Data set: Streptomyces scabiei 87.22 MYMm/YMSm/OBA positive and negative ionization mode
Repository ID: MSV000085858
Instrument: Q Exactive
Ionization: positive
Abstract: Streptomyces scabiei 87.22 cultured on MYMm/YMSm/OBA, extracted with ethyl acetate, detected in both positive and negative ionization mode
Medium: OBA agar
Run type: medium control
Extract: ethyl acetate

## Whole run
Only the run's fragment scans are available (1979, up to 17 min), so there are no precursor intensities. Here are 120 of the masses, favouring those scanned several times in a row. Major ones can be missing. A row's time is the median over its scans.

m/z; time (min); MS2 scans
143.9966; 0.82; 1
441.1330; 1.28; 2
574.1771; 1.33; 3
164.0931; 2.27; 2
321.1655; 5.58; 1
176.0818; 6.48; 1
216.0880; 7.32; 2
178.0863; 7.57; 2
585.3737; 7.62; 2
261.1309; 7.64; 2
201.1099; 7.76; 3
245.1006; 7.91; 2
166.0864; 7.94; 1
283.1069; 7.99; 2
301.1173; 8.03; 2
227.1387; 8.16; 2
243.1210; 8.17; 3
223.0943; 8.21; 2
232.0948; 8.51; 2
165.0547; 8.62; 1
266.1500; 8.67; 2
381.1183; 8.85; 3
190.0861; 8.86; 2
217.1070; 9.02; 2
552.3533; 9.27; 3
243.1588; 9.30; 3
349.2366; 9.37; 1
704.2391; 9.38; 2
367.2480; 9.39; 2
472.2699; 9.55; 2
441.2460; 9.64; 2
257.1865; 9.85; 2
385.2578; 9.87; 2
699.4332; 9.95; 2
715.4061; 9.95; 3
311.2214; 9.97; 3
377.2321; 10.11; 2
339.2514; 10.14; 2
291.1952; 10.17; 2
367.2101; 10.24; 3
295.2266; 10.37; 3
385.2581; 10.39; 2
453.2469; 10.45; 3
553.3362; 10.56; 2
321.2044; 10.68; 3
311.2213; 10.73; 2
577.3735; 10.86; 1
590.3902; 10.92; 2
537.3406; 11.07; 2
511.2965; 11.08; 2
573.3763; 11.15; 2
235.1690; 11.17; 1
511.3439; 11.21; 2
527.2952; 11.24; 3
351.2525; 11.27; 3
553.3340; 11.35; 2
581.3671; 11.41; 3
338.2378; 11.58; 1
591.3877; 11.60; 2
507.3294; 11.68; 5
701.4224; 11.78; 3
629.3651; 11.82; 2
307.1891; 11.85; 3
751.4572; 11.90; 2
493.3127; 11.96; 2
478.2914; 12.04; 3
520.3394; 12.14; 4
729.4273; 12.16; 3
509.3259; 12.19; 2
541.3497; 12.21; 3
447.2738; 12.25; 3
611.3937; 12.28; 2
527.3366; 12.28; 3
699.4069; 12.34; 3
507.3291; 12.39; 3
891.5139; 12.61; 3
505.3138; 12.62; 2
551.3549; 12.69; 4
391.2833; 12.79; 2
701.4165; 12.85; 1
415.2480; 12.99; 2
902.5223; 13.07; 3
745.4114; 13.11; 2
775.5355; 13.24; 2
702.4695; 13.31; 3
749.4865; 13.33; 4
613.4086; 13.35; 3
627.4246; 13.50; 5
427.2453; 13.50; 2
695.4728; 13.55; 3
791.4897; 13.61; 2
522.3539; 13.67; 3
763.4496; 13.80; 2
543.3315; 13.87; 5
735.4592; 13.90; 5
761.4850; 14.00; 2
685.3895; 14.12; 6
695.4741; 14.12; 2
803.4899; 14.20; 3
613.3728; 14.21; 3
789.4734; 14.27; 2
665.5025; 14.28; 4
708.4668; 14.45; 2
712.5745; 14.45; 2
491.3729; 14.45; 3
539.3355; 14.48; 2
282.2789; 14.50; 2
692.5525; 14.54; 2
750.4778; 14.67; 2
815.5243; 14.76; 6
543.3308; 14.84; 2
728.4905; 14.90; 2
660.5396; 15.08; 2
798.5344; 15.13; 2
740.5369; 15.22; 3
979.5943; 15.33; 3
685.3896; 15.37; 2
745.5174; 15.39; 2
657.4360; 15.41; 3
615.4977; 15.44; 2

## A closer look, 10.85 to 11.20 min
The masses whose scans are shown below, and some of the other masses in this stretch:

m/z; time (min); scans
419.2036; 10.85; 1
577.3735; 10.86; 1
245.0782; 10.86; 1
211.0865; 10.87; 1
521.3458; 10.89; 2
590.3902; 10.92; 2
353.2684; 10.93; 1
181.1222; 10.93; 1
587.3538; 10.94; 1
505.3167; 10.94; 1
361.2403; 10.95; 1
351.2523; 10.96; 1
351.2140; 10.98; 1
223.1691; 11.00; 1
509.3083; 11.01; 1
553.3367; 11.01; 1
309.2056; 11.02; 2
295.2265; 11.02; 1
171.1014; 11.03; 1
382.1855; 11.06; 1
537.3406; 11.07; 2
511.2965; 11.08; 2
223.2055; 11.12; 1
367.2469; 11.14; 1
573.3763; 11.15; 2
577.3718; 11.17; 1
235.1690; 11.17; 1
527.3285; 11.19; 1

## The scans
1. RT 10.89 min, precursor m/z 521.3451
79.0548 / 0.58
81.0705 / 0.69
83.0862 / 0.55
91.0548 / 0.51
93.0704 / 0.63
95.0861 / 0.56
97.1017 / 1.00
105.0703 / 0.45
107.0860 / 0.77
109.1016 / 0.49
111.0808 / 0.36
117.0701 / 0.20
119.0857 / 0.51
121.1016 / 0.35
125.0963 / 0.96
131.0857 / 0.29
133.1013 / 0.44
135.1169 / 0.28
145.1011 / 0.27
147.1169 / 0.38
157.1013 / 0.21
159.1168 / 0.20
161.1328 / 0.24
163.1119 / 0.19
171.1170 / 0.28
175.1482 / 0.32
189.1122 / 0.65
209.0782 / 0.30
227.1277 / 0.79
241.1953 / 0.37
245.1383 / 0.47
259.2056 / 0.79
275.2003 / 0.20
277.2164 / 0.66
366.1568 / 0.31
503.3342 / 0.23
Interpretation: Ion formula C30H49O7+; adduct and structure open. Estimated probability 0.98. Likely class: Fatty Acyls.
Peak assignments: 79.0548 C6H7+ | 81.0705 C6H9+ | 83.0862 C6H11+ | 91.0548 C7H7+ | 93.0704 C7H9+ | 95.0861 C7H11+ | 97.1017 C7H13+ | 105.0703 C8H9+ | 107.0860 C8H11+ | 109.1016 C8H13+ | 111.0808 C7H11O+ | 117.0701 C9H9+ | 119.0857 C9H11+ | 121.1016 C9H13+ | 125.0963 C8H13O+ | 131.0857 C10H11+ | 133.1013 C10H13+ | 135.1169 C10H15+ | 145.1011 C11H13+ | 147.1169 C11H15+ | 157.1013 C12H13+ | 159.1168 C12H15+ | 161.1328 C12H17+ | 163.1119 C11H15O+ | 171.1170 C13H15+ | 175.1482 C13H19+ | 189.1122 C9H17O4+ | 227.1277 C12H19O4+ | 241.1953 C18H25+ | 245.1383 C12H21O5+ | 259.2056 C18H27O+ | 275.2003 C18H27O2+ | 277.2164 C18H29O2+

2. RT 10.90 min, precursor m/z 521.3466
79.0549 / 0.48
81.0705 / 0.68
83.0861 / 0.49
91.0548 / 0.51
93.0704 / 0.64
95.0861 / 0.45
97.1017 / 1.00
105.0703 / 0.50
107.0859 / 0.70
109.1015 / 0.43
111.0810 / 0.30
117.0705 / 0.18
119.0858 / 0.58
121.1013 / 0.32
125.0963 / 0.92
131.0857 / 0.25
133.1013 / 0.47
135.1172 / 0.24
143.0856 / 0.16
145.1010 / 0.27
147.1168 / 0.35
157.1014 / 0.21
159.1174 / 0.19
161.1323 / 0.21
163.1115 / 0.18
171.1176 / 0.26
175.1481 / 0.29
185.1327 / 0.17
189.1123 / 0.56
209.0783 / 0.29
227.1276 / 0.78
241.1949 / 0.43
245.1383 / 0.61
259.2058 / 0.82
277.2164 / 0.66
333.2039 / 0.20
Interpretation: Ion formula C30H49O7+; adduct and structure open. Estimated probability 0.98. Likely class: Fatty Acyls.
Peak assignments: 79.0549 C6H7+ | 81.0705 C6H9+ | 83.0861 C6H11+ | 91.0548 C7H7+ | 93.0704 C7H9+ | 95.0861 C7H11+ | 97.1017 C7H13+ | 105.0703 C8H9+ | 107.0859 C8H11+ | 109.1015 C8H13+ | 111.0810 C7H11O+ | 117.0705 C9H9+ | 119.0858 C9H11+ | 121.1013 C9H13+ | 125.0963 C8H13O+ | 131.0857 C10H11+ | 133.1013 C10H13+ | 135.1172 C10H15+ | 143.0856 C11H11+ | 145.1010 C11H13+ | 147.1168 C11H15+ | 157.1014 C12H13+ | 159.1174 C12H15+ | 161.1323 C12H17+ | 163.1115 C11H15O+ | 171.1176 C13H15+ | 175.1481 C13H19+ | 185.1327 C14H17+ | 189.1123 C9H17O4+ | 227.1276 C12H19O4+ | 241.1949 C18H25+ | 245.1383 C12H21O5+ | 259.2058 C18H27O+ | 277.2164 C18H29O2+

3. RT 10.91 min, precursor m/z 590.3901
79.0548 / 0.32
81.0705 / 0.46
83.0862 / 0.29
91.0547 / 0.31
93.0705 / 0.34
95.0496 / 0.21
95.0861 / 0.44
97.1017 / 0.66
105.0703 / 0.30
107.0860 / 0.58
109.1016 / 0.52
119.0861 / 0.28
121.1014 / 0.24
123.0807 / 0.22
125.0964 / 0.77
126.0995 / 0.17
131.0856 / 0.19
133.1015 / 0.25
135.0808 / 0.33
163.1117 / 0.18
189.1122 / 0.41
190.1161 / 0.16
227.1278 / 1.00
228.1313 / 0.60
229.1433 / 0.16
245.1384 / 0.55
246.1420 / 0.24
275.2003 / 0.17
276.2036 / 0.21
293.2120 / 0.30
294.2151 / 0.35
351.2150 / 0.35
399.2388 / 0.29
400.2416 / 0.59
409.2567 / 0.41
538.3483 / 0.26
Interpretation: Likely formula C30H52O10 ([M+NH4]+, ion C30H56NO10+). Estimated probability 0.94.
Peak assignments: 79.0548 C6H7+ | 81.0705 C6H9+ | 83.0862 C6H11+ | 91.0547 C7H7+ | 93.0705 C7H9+ | 95.0496 C6H7O+ | 95.0861 C7H11+ | 97.1017 C7H13+ | 105.0703 C8H9+ | 107.0860 C8H11+ | 109.1016 C8H13+ | 119.0861 C9H11+ | 121.1014 C9H13+ | 123.0807 C8H11O+ | 125.0964 C8H13O+ | 131.0856 C10H11+ | 133.1015 C10H13+ | 135.0808 C9H11O+ | 163.1117 C11H15O+ | 189.1122 C9H17O4+ | 227.1278 C12H19O4+ | 229.1433 C12H21O4+ | 245.1384 C12H21O5+ | 275.2003 C18H27O2+ | 293.2120 C18H29O3+ | 399.2388 C21H35O7+

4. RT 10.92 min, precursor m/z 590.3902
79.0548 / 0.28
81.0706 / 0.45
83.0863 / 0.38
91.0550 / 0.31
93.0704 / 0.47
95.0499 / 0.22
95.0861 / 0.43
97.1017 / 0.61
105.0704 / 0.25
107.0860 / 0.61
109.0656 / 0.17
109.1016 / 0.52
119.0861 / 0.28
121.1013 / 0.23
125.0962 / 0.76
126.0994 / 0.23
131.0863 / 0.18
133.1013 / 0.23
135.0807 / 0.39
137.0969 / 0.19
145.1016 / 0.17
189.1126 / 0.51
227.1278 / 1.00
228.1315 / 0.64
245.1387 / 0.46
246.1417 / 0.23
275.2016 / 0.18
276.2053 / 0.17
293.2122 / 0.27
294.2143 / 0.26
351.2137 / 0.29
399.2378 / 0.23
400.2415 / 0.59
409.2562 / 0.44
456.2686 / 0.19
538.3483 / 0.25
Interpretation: Likely formula C30H52O10 ([M+NH4]+, ion C30H56NO10+). Estimated probability 0.94.
Peak assignments: 79.0548 C6H7+ | 81.0706 C6H9+ | 83.0863 C6H11+ | 91.0550 C7H7+ | 93.0704 C7H9+ | 95.0499 C6H7O+ | 95.0861 C7H11+ | 97.1017 C7H13+ | 105.0704 C8H9+ | 107.0860 C8H11+ | 109.0656 C7H9O+ | 109.1016 C8H13+ | 119.0861 C9H11+ | 121.1013 C9H13+ | 125.0962 C8H13O+ | 131.0863 C10H11+ | 133.1013 C10H13+ | 135.0807 C9H11O+ | 137.0969 C9H13O+ | 145.1016 C11H13+ | 189.1126 C9H17O4+ | 227.1278 C12H19O4+ | 245.1387 C12H21O5+ | 275.2016 C18H27O2+ | 293.2122 C18H29O3+ | 399.2378 C21H35O7+

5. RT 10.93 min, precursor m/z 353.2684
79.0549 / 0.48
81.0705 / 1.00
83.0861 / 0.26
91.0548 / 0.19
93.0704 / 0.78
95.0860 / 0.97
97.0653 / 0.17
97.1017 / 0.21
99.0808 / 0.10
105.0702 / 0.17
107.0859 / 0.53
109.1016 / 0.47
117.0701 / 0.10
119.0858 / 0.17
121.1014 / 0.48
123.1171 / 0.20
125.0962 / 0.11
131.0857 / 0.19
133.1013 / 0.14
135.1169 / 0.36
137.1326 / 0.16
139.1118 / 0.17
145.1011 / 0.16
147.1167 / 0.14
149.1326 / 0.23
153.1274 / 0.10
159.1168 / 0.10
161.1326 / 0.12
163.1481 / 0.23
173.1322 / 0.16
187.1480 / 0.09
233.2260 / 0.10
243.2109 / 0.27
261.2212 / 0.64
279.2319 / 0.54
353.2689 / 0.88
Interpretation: [M+H]+ of MG 18:3, C21H36O4. Estimated probability 0.91.
Peak assignments: 79.0549 C6H7+ | 81.0705 C6H9+ | 83.0861 C6H11+ | 91.0548 C7H7+ | 93.0704 C7H9+ | 95.0860 C7H11+ | 97.0653 C6H9O+ | 97.1017 C7H13+ | 99.0808 C6H11O+ | 105.0702 C8H9+ | 107.0859 C8H11+ | 109.1016 C8H13+ | 117.0701 C9H9+ | 119.0858 C9H11+ | 121.1014 C9H13+ | 123.1171 C9H15+ | 125.0962 C8H13O+ | 131.0857 C10H11+ | 133.1013 C10H13+ | 135.1169 C10H15+ | 137.1326 C10H17+ | 139.1118 C9H15O+ | 145.1011 C11H13+ | 147.1167 C11H15+ | 149.1326 C11H17+ | 153.1274 C10H17O+ | 159.1168 C12H15+ | 161.1326 C12H17+ | 163.1481 C12H19+ | 173.1322 C13H17+ | 187.1480 C14H19+ | 233.2260 C17H29+ | 243.2109 C18H27+ | 261.2212 C18H29O+ (loss of C3H8O3) | 279.2319 C18H31O2+ (loss of C3H6O2) | 353.2689 C21H37O4+ (precursor)

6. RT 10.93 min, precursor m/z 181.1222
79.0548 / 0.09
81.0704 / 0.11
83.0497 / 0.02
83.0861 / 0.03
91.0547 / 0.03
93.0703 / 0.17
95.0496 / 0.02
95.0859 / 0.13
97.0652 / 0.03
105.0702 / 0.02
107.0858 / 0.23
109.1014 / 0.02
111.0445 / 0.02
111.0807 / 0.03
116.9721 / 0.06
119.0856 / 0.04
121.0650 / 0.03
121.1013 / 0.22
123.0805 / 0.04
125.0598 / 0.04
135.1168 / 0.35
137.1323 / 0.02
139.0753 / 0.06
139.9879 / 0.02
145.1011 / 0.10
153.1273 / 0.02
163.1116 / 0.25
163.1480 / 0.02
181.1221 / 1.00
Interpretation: Neutral formula C11H16O2 ([M+H]+); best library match Dihydroactinidiolide, SMILES CC1(C)CCCC2(C)OC(=O)C=C12. (Benzofurans).
Peak assignments: 79.0548 C6H7+ | 81.0704 C6H9+ | 83.0861 C6H11+ (loss of C5H6O2) | 91.0547 C7H7+ (loss of C4H10O2) | 93.0703 C7H9+ (loss of C4H8O2) | 95.0859 C7H11+ (loss of C4H6O2) | 97.0652 C6H9O+ (loss of C5H8O) | 105.0702 C8H9+ (loss of C3H8O2) | 107.0858 C8H11+ (loss of C3H6O2) | 109.1014 C8H13+ (loss of C3H4O2) | 111.0445 C6H7O2+ (loss of C5H10) | 119.0856 C9H11+ (loss of C2H6O2) | 121.0650 C8H9O+ (loss of C3H8O) | 121.1013 C9H13+ (loss of C2H4O2) | 123.0805 C8H11O+ (loss of C3H6O) | 125.0598 C7H9O2+ (loss of C4H8) | 135.1168 C10H15+ (loss of CH2O2) | 137.1323 C10H17+ (loss of CO2) | 139.0753 C8H11O2+ (loss of C3H6) | 145.1011 C11H13+ (loss of 2 H2O) | 153.1273 C10H17O+ (loss of CO) | 163.1116 C11H15O+ (loss of H2O) | 181.1221 C11H17O2+ (precursor)

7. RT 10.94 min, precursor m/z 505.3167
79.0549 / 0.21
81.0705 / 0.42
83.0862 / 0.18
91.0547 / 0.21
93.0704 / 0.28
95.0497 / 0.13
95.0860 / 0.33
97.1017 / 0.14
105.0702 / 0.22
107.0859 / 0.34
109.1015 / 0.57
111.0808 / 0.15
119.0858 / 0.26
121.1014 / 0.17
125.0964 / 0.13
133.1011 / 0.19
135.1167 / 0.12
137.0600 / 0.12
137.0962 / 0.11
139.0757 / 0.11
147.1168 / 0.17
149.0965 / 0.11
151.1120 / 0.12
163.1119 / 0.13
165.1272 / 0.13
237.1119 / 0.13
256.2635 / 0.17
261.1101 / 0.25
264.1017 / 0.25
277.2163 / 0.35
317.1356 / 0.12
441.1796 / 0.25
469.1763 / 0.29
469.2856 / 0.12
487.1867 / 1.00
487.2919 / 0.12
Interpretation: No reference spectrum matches. No formula scored well. By mass alone: 165.1272 C11H17O+, 163.1119 C11H15O+, 151.1120 C10H15O+, 149.0965 C10H13O+, 147.1168 C11H15+, 139.0757 C8H11O2+, 137.0962 C9H13O+, 137.0600 C8H9O2+, 135.1167 C10H15+, 133.1011 C10H13+, 125.0964 C8H13O+, 121.1014 C9H13+, 119.0858 C9H11+, 111.0808 C7H11O+, 109.1015 C8H13+, 107.0859 C8H11+, 105.0702 C8H9+, 97.1017 C7H13+, 95.0860 C7H11+, 95.0497 C6H7O+, 93.0704 C7H9+, 91.0547 C7H7+, 81.0705 C6H9+. Possible markers: 91.0547 (benzyl or tropylium).

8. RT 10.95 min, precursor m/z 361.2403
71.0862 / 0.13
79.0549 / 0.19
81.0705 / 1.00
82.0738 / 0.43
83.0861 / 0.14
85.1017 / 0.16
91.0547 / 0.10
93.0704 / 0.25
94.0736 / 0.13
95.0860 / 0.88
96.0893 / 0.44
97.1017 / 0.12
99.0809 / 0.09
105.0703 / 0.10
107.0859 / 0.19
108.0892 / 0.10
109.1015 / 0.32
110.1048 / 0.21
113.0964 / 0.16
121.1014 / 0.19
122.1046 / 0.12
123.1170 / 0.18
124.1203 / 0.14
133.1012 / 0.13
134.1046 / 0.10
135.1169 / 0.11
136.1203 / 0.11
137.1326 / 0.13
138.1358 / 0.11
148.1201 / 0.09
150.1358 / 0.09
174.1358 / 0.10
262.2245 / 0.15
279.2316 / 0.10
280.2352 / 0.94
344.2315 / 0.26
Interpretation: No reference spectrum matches. No formula scored well. By mass alone: 174.1358 C6H16N5O+, 137.1326 C10H17+, 135.1169 C10H15+, 133.1012 C10H13+, 123.1170 C9H15+, 121.1014 C9H13+, 113.0964 C7H13O+, 109.1015 C8H13+, 107.0859 C8H11+, 105.0703 C8H9+, 99.0809 C6H11O+, 97.1017 C7H13+, 95.0860 C7H11+, 93.0704 C7H9+, 91.0547 C7H7+, 85.1017 C6H13+, 83.0861 C6H11+, 81.0705 C6H9+, 79.0549 C6H7+.

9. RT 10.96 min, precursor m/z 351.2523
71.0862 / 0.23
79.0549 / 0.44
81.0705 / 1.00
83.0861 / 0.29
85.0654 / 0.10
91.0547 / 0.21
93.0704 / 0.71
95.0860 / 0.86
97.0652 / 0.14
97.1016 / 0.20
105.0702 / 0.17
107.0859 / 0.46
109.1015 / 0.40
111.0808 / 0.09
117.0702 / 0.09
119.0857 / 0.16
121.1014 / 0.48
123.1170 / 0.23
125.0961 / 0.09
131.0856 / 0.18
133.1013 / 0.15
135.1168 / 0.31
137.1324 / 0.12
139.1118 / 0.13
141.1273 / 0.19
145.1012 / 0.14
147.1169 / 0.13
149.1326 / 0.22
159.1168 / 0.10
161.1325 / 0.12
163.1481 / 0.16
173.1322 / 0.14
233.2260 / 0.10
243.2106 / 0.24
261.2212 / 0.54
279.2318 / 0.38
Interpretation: Tentatively the lipid FA 18:3 ester of lactic acid (C21H34O4, [M+H]+). Estimated probability 0.55.
Peak assignments: 71.0862 C5H11+ | 79.0549 C6H7+ | 81.0705 C6H9+ | 83.0861 C6H11+ | 85.0654 C5H9O+ | 91.0547 C7H7+ | 93.0704 C7H9+ | 95.0860 C7H11+ | 97.0652 C6H9O+ | 97.1016 C7H13+ | 105.0702 C8H9+ | 107.0859 C8H11+ | 109.1015 C8H13+ | 111.0808 C7H11O+ | 117.0702 C9H9+ | 119.0857 C9H11+ | 121.1014 C9H13+ | 123.1170 C9H15+ | 125.0961 C8H13O+ | 131.0856 C10H11+ | 133.1013 C10H13+ | 135.1168 C10H15+ | 137.1324 C10H17+ | 139.1118 C9H15O+ | 141.1273 C9H17O+ | 145.1012 C11H13+ | 147.1169 C11H15+ | 149.1326 C11H17+ | 159.1168 C12H15+ | 161.1325 C12H17+ | 163.1481 C12H19+ | 173.1322 C13H17+ | 233.2260 C17H29+ | 243.2106 C18H27+ | 261.2212 C18H29O+ (loss of C3H6O3) | 279.2318 C18H31O2+ (loss of C3H4O2)

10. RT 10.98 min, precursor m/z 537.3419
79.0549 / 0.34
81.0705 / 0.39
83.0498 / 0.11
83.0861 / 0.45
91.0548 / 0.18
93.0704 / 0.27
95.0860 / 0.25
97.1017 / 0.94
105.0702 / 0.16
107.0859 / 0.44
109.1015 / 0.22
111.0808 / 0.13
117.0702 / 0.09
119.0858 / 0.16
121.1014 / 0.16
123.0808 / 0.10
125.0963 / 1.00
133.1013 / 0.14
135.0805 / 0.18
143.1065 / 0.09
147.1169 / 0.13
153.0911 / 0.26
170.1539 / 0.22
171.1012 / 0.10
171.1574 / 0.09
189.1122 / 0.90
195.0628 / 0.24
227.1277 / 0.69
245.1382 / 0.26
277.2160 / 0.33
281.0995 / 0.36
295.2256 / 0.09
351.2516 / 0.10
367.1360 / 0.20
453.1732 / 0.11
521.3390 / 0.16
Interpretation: Ion formula C30H49O8+; adduct and structure open. Estimated probability 0.93.
Peak assignments: 79.0549 C6H7+ | 81.0705 C6H9+ | 83.0498 C5H7O+ | 83.0861 C6H11+ | 91.0548 C7H7+ | 93.0704 C7H9+ | 95.0860 C7H11+ | 97.1017 C7H13+ | 105.0702 C8H9+ | 107.0859 C8H11+ | 109.1015 C8H13+ | 111.0808 C7H11O+ | 117.0702 C9H9+ | 119.0858 C9H11+ | 121.1014 C9H13+ | 123.0808 C8H11O+ | 125.0963 C8H13O+ | 133.1013 C10H13+ | 135.0805 C9H11O+ | 143.1065 C8H15O2+ | 147.1169 C11H15+ | 153.0911 C9H13O2+ | 171.1012 C9H15O3+ | 189.1122 C9H17O4+ | 227.1277 C12H19O4+ | 245.1382 C12H21O5+ | 277.2160 C18H29O2+

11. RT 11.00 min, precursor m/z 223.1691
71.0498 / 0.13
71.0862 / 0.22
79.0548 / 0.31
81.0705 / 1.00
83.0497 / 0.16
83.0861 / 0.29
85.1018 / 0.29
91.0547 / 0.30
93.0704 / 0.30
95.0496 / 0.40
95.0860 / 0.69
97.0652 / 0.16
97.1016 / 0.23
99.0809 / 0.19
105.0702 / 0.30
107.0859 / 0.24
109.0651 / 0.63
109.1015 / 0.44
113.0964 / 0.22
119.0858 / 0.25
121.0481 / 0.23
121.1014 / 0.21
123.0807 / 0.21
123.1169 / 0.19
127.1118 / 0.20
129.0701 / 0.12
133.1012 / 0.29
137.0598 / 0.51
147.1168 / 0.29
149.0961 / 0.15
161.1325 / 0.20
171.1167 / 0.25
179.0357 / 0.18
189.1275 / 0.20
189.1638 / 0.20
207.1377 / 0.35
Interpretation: Likely formula C14H22O2 ([M+H]+, ion C14H23O2+). Estimated probability 0.85.
Peak assignments: 71.0498 C4H7O+ | 71.0862 C5H11+ | 79.0548 C6H7+ | 81.0705 C6H9+ | 83.0497 C5H7O+ | 83.0861 C6H11+ | 85.1018 C6H13+ | 91.0547 C7H7+ | 93.0704 C7H9+ | 95.0496 C6H7O+ | 95.0860 C7H11+ | 97.0652 C6H9O+ | 97.1016 C7H13+ | 99.0809 C6H11O+ | 105.0702 C8H9+ | 107.0859 C8H11+ | 109.0651 C7H9O+ | 109.1015 C8H13+ | 113.0964 C7H13O+ | 119.0858 C9H11+ | 121.1014 C9H13+ | 123.0807 C8H11O+ | 123.1169 C9H15+ | 127.1118 C8H15O+ (loss of C6H8O) | 133.1012 C10H13+ (loss of C4H10O2) | 137.0598 C8H9O2+ (loss of C6H14) | 147.1168 C11H15+ (loss of C3H8O2) | 149.0961 C10H13O+ (loss of C4H10O) | 161.1325 C12H17+ (loss of C2H6O2) | 171.1167 C13H15+ | 189.1275 C13H17O+ | 207.1377 C13H19O2+ (loss of CH4)
Chance of each structure for C14H22O2 [M+H]+: 0.17 2,5-Di-tert-butylhydroquinone, CC(C)(C)c1cc(O)c(C(C)(C)C)cc1O | 0.04 2,6-Di-tert-butylhydroquinone, CC(C)(C)c1cc(O)cc(C(C)(C)C)c1O | 0.79 not listed

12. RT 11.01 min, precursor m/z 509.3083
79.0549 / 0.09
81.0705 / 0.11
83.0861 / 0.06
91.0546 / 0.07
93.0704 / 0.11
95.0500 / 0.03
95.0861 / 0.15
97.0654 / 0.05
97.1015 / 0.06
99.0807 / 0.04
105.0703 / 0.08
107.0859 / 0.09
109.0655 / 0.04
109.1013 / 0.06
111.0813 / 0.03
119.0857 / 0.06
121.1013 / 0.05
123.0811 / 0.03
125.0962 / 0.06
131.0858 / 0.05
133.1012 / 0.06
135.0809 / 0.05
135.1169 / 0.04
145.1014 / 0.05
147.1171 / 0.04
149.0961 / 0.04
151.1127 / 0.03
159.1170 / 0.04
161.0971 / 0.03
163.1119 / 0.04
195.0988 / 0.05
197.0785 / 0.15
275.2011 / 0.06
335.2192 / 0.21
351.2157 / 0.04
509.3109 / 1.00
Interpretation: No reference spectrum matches. Formula candidates: C26H46NaO8+, score 0.24. By mass alone: 163.1119 C11H15O+, 159.1170 C12H15+, 149.0961 C10H13O+, 147.1171 C11H15+, 145.1014 C11H13+, 135.1169 C10H15+, 135.0809 C9H11O+, 133.1012 C10H13+, 131.0858 C10H11+, 125.0962 C8H13O+, 123.0811 C8H11O+, 121.1013 C9H13+, 119.0857 C9H11+, 109.1013 C8H13+, 107.0859 C8H11+, 105.0703 C8H9+, 99.0807 C6H11O+, 97.1015 C7H13+, 97.0654 C6H9O+, 95.0861 C7H11+, 93.0704 C7H9+, 91.0546 C7H7+, 83.0861 C6H11+, 81.0705 C6H9+. Possible markers: 91.0546 (benzyl or tropylium).

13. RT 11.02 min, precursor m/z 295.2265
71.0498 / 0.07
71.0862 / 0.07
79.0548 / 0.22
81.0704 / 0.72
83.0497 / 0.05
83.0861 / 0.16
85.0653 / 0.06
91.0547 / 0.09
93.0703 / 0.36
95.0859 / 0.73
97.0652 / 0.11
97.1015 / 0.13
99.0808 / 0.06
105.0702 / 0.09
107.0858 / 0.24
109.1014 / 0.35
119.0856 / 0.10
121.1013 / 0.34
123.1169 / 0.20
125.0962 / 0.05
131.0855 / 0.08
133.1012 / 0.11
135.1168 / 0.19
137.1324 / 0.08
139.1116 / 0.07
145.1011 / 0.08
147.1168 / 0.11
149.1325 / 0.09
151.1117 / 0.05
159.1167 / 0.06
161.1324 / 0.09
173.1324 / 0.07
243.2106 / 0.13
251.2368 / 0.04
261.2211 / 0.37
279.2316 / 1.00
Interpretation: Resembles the [M+H-H2O]+ spectrum of FA 18:2;O (m/z 279.2319); the precursor differs by +O. That gives C18H31O3+. Likely change: an extra oxygen (hydroxylated or oxidized form). The link is tentative.
Peak assignments: 71.0498 C4H7O+ | 71.0862 C5H11+ | 79.0548 C6H7+ | 81.0704 C6H9+ | 83.0497 C5H7O+ | 83.0861 C6H11+ | 85.0653 C5H9O+ | 91.0547 C7H7+ | 93.0703 C7H9+ | 95.0859 C7H11+ | 97.0652 C6H9O+ | 97.1015 C7H13+ | 99.0808 C6H11O+ | 105.0702 C8H9+ | 107.0858 C8H11+ | 109.1014 C8H13+ | 119.0856 C9H11+ | 121.1013 C9H13+ | 123.1169 C9H15+ | 125.0962 C8H13O+ | 131.0855 C10H11+ | 133.1012 C10H13+ | 135.1168 C10H15+ | 137.1324 C10H17+ | 139.1116 C9H15O+ | 147.1168 C11H15+ | 149.1325 C11H17+ | 151.1117 C10H15O+ | 159.1167 C12H15+ | 161.1324 C12H17+

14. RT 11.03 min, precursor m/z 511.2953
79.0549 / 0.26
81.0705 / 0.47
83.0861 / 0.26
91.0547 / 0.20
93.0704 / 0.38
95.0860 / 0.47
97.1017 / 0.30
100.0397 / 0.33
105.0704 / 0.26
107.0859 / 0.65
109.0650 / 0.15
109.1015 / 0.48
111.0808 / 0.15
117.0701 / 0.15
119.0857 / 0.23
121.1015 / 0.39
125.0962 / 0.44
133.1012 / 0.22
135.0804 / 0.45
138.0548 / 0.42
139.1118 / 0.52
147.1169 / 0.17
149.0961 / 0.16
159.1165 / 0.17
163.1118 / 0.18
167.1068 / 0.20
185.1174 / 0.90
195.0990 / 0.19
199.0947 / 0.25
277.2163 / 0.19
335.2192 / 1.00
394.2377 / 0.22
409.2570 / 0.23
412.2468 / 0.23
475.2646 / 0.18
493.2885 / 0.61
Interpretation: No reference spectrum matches. No formula scored well. By mass alone: 163.1118 C11H15O+, 149.0961 C10H13O+, 147.1169 C11H15+, 139.1118 C9H15O+, 138.0548 C7H8NO2+, 135.0804 C9H11O+, 133.1012 C10H13+, 125.0962 C8H13O+, 121.1015 C9H13+, 119.0857 C9H11+, 117.0701 C9H9+, 111.0808 C7H11O+, 109.1015 C8H13+, 109.0650 C7H9O+, 107.0859 C8H11+, 105.0704 C8H9+, 100.0397 C4H6NO2+, 97.1017 C7H13+, 95.0860 C7H11+, 93.0704 C7H9+, 91.0547 C7H7+, 83.0861 C6H11+, 81.0705 C6H9+, 79.0549 C6H7+. Possible markers: 91.0547 (benzyl or tropylium).

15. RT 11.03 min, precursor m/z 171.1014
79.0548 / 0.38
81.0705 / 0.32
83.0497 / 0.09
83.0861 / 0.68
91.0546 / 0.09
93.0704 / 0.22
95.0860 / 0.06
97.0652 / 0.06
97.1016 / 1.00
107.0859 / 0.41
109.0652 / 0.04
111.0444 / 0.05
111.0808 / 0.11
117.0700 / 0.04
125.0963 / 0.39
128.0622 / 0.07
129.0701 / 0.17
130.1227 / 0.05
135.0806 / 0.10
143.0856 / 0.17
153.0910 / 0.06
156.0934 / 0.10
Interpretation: Ion formula C9H15O3+; adduct and structure open. Estimated probability 1.00.
Peak assignments: 79.0548 C6H7+ (loss of C3H8O3) | 81.0705 C6H9+ (loss of C3H6O3) | 83.0497 C5H7O+ (loss of C4H8O2) | 83.0861 C6H11+ (loss of C3H4O3) | 91.0546 C7H7+ | 93.0704 C7H9+ (loss of C2H6O3) | 95.0860 C7H11+ (loss of C2H4O3) | 97.0652 C6H9O+ (loss of C3H6O2) | 97.1016 C7H13+ (loss of C2H2O3) | 107.0859 C8H11+ (loss of CH2O2 + H2O) | 109.0652 C7H9O+ (loss of C2H6O2) | 111.0444 C6H7O2+ (loss of C3H8O) | 111.0808 C7H11O+ (loss of C2H4O2) | 117.0700 C9H9+ (loss of 3 H2O) | 125.0963 C8H13O+ (loss of CH2O2) | 135.0806 C9H11O+ (loss of 2 H2O) | 153.0910 C9H13O2+ (loss of H2O)
Chance of each structure for C9H14O3 [M+H]+: 0.06 3-butyl-3-methyloxolane-2,5-dione, CCCCC1(C)CC(=O)OC1=O | 0.04 4-butyloxane-2,6-dione, CCCCC1CC(=O)OC(=O)C1 | 0.90 not listed

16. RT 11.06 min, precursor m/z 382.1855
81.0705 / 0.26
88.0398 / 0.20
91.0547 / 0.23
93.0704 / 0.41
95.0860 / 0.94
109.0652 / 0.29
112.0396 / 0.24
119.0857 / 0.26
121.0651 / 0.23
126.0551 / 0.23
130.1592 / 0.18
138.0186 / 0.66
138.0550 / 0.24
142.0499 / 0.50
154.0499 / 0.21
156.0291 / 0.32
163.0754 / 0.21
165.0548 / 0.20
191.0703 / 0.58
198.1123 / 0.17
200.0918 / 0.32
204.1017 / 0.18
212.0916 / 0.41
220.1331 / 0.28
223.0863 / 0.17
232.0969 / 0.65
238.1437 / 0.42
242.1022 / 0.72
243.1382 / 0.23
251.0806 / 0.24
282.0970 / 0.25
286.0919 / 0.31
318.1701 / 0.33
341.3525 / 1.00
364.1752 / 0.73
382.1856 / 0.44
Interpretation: Ion formula C19H28NO7+; adduct and structure open. Estimated probability 0.99.
Peak assignments: 81.0705 C6H9+ | 88.0398 C3H6NO2+ | 91.0547 C7H7+ | 93.0704 C7H9+ | 95.0860 C7H11+ | 109.0652 C7H9O+ | 112.0396 C5H6NO2+ | 119.0857 C9H11+ | 121.0651 C8H9O+ | 126.0551 C6H8NO2+ | 130.1592 C8H20N+ | 138.0186 C6H4NO3+ | 138.0550 C7H8NO2+ | 142.0499 C6H8NO3+ | 154.0499 C7H8NO3+ | 156.0291 C6H6NO4+ | 163.0754 C10H11O2+ | 165.0548 C9H9O3+ | 191.0703 C11H11O3+ | 198.1123 C10H16NO3+ | 200.0918 C9H14NO4+ | 204.1017 C12H14NO2+ | 212.0916 C10H14NO4+ | 220.1331 C13H18NO2+ | 232.0969 C13H14NO3+ | 238.1437 C13H20NO3+ | 242.1022 C11H16NO5+ | 243.1382 C16H19O2+ | 282.0970 C13H16NO6+ | 286.0919 C12H16NO7+ (loss of C7H12) | 318.1701 C18H24NO4+ (loss of CH2O2 + H2O) | 364.1752 C19H26NO6+ (loss of H2O) | 382.1856 C19H28NO7+ (precursor)

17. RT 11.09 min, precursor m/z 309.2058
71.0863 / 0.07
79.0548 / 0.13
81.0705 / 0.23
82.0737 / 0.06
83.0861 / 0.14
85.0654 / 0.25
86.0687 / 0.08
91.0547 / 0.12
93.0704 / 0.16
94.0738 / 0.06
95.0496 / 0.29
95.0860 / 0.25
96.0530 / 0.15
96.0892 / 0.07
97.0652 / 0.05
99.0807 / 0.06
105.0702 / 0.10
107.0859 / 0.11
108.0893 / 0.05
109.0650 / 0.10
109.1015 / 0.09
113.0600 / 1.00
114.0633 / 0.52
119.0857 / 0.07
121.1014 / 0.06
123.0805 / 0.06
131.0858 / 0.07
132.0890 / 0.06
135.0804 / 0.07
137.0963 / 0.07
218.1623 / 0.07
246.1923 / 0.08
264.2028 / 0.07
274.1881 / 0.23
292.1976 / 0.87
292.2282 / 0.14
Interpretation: Ion formula C18H29O4+; adduct and structure open. Estimated probability 0.96.
Peak assignments: 71.0863 C5H11+ | 79.0548 C6H7+ | 81.0705 C6H9+ | 83.0861 C6H11+ | 85.0654 C5H9O+ | 91.0547 C7H7+ | 93.0704 C7H9+ | 95.0496 C6H7O+ | 95.0860 C7H11+ | 97.0652 C6H9O+ | 99.0807 C6H11O+ | 105.0702 C8H9+ | 107.0859 C8H11+ | 109.0650 C7H9O+ | 109.1015 C8H13+ | 113.0600 C6H9O2+ | 119.0857 C9H11+ | 121.1014 C9H13+ | 123.0805 C8H11O+ | 131.0858 C10H11+ | 135.0804 C9H11O+ | 137.0963 C9H13O+

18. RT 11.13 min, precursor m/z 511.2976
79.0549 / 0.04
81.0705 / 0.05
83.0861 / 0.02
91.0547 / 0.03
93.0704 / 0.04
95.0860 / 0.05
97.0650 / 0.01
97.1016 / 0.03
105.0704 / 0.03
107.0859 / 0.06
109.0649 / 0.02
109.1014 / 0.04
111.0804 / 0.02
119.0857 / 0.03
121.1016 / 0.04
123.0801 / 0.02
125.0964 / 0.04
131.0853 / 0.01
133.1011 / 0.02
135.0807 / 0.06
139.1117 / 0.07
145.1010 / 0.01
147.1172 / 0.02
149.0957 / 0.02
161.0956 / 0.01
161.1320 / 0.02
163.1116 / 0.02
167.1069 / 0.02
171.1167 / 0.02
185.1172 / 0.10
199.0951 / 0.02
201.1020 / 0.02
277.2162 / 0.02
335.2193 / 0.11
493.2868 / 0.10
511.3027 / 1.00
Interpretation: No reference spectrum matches. Formula candidates: C21H43N4O10+, score 0.14. By mass alone: 171.1167 C13H15+, 167.1069 C10H15O2+, 163.1116 C11H15O+, 147.1172 C11H15+, 139.1117 C9H15O+, 135.0807 C9H11O+, 133.1011 C10H13+, 125.0964 C8H13O+, 121.1016 C9H13+, 119.0857 C9H11+, 111.0804 C7H11O+, 109.1014 C8H13+, 109.0649 C7H9O+, 107.0859 C8H11+, 105.0704 C8H9+, 97.1016 C7H13+, 97.0650 C6H9O+, 95.0860 C7H11+, 93.0704 C7H9+, 91.0547 C7H7+, 83.0861 C6H11+. Possible markers: 91.0547 (benzyl or tropylium).

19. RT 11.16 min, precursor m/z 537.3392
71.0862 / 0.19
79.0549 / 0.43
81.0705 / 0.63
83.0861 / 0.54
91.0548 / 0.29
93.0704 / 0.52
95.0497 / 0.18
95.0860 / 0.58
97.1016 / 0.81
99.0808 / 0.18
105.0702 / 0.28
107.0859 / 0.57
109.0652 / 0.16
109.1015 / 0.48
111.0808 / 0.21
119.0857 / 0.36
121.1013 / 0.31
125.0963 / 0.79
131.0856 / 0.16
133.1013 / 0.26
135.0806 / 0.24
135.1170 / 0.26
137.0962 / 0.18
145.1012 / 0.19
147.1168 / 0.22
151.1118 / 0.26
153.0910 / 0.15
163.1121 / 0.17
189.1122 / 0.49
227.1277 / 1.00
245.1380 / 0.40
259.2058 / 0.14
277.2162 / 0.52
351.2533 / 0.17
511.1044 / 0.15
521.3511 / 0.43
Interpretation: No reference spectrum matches. Formula candidates: C28H50NaO8+, score 0.09. By mass alone: 163.1121 C11H15O+, 151.1118 C10H15O+, 147.1168 C11H15+, 145.1012 C11H13+, 137.0962 C9H13O+, 135.1170 C10H15+, 135.0806 C9H11O+, 133.1013 C10H13+, 131.0856 C10H11+, 125.0963 C8H13O+, 121.1013 C9H13+, 119.0857 C9H11+, 111.0808 C7H11O+, 109.1015 C8H13+, 109.0652 C7H9O+, 107.0859 C8H11+, 105.0702 C8H9+, 99.0808 C6H11O+, 97.1016 C7H13+, 95.0860 C7H11+, 95.0497 C6H7O+, 93.0704 C7H9+, 91.0548 C7H7+, 83.0861 C6H11+, 81.0705 C6H9+, 79.0549 C6H7+. Possible markers: 91.0548 (benzyl or tropylium).

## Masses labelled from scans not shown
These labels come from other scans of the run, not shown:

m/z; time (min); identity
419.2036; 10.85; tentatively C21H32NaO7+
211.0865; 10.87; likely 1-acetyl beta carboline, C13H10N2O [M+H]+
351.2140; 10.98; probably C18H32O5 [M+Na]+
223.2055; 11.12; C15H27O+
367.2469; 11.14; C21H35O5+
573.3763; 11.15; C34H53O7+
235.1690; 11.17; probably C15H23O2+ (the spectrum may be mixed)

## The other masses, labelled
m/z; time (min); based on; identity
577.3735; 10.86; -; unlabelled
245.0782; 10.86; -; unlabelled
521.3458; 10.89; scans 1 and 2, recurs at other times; C30H49O7+ (perhaps background, or a peak's tail)
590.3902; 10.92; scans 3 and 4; probably C30H52O10 [M+NH4]+
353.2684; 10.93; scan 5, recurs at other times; MG 18:3, C21H36O4 [M+H]+ (perhaps background, or a peak's tail)
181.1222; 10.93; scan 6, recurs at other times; putatively Dihydroactinidiolide, C11H16O2 [M+H]+ (perhaps background, or a peak's tail)
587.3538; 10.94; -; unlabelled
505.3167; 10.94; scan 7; unlabelled
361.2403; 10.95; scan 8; unlabelled
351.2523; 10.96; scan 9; tentatively FA 18:3 ester of lactic acid, C21H34O4 [M+H]+
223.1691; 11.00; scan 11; probably C14H22O2 [M+H]+
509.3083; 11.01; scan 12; unlabelled
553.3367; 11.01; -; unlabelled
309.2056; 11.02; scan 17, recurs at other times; C18H29O4+ (perhaps background, or a peak's tail)
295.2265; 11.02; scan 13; C18H31O3+
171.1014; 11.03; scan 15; C9H15O3+
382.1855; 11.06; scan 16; C19H28NO7+
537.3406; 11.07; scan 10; C30H49O8+
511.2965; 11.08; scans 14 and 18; unlabelled
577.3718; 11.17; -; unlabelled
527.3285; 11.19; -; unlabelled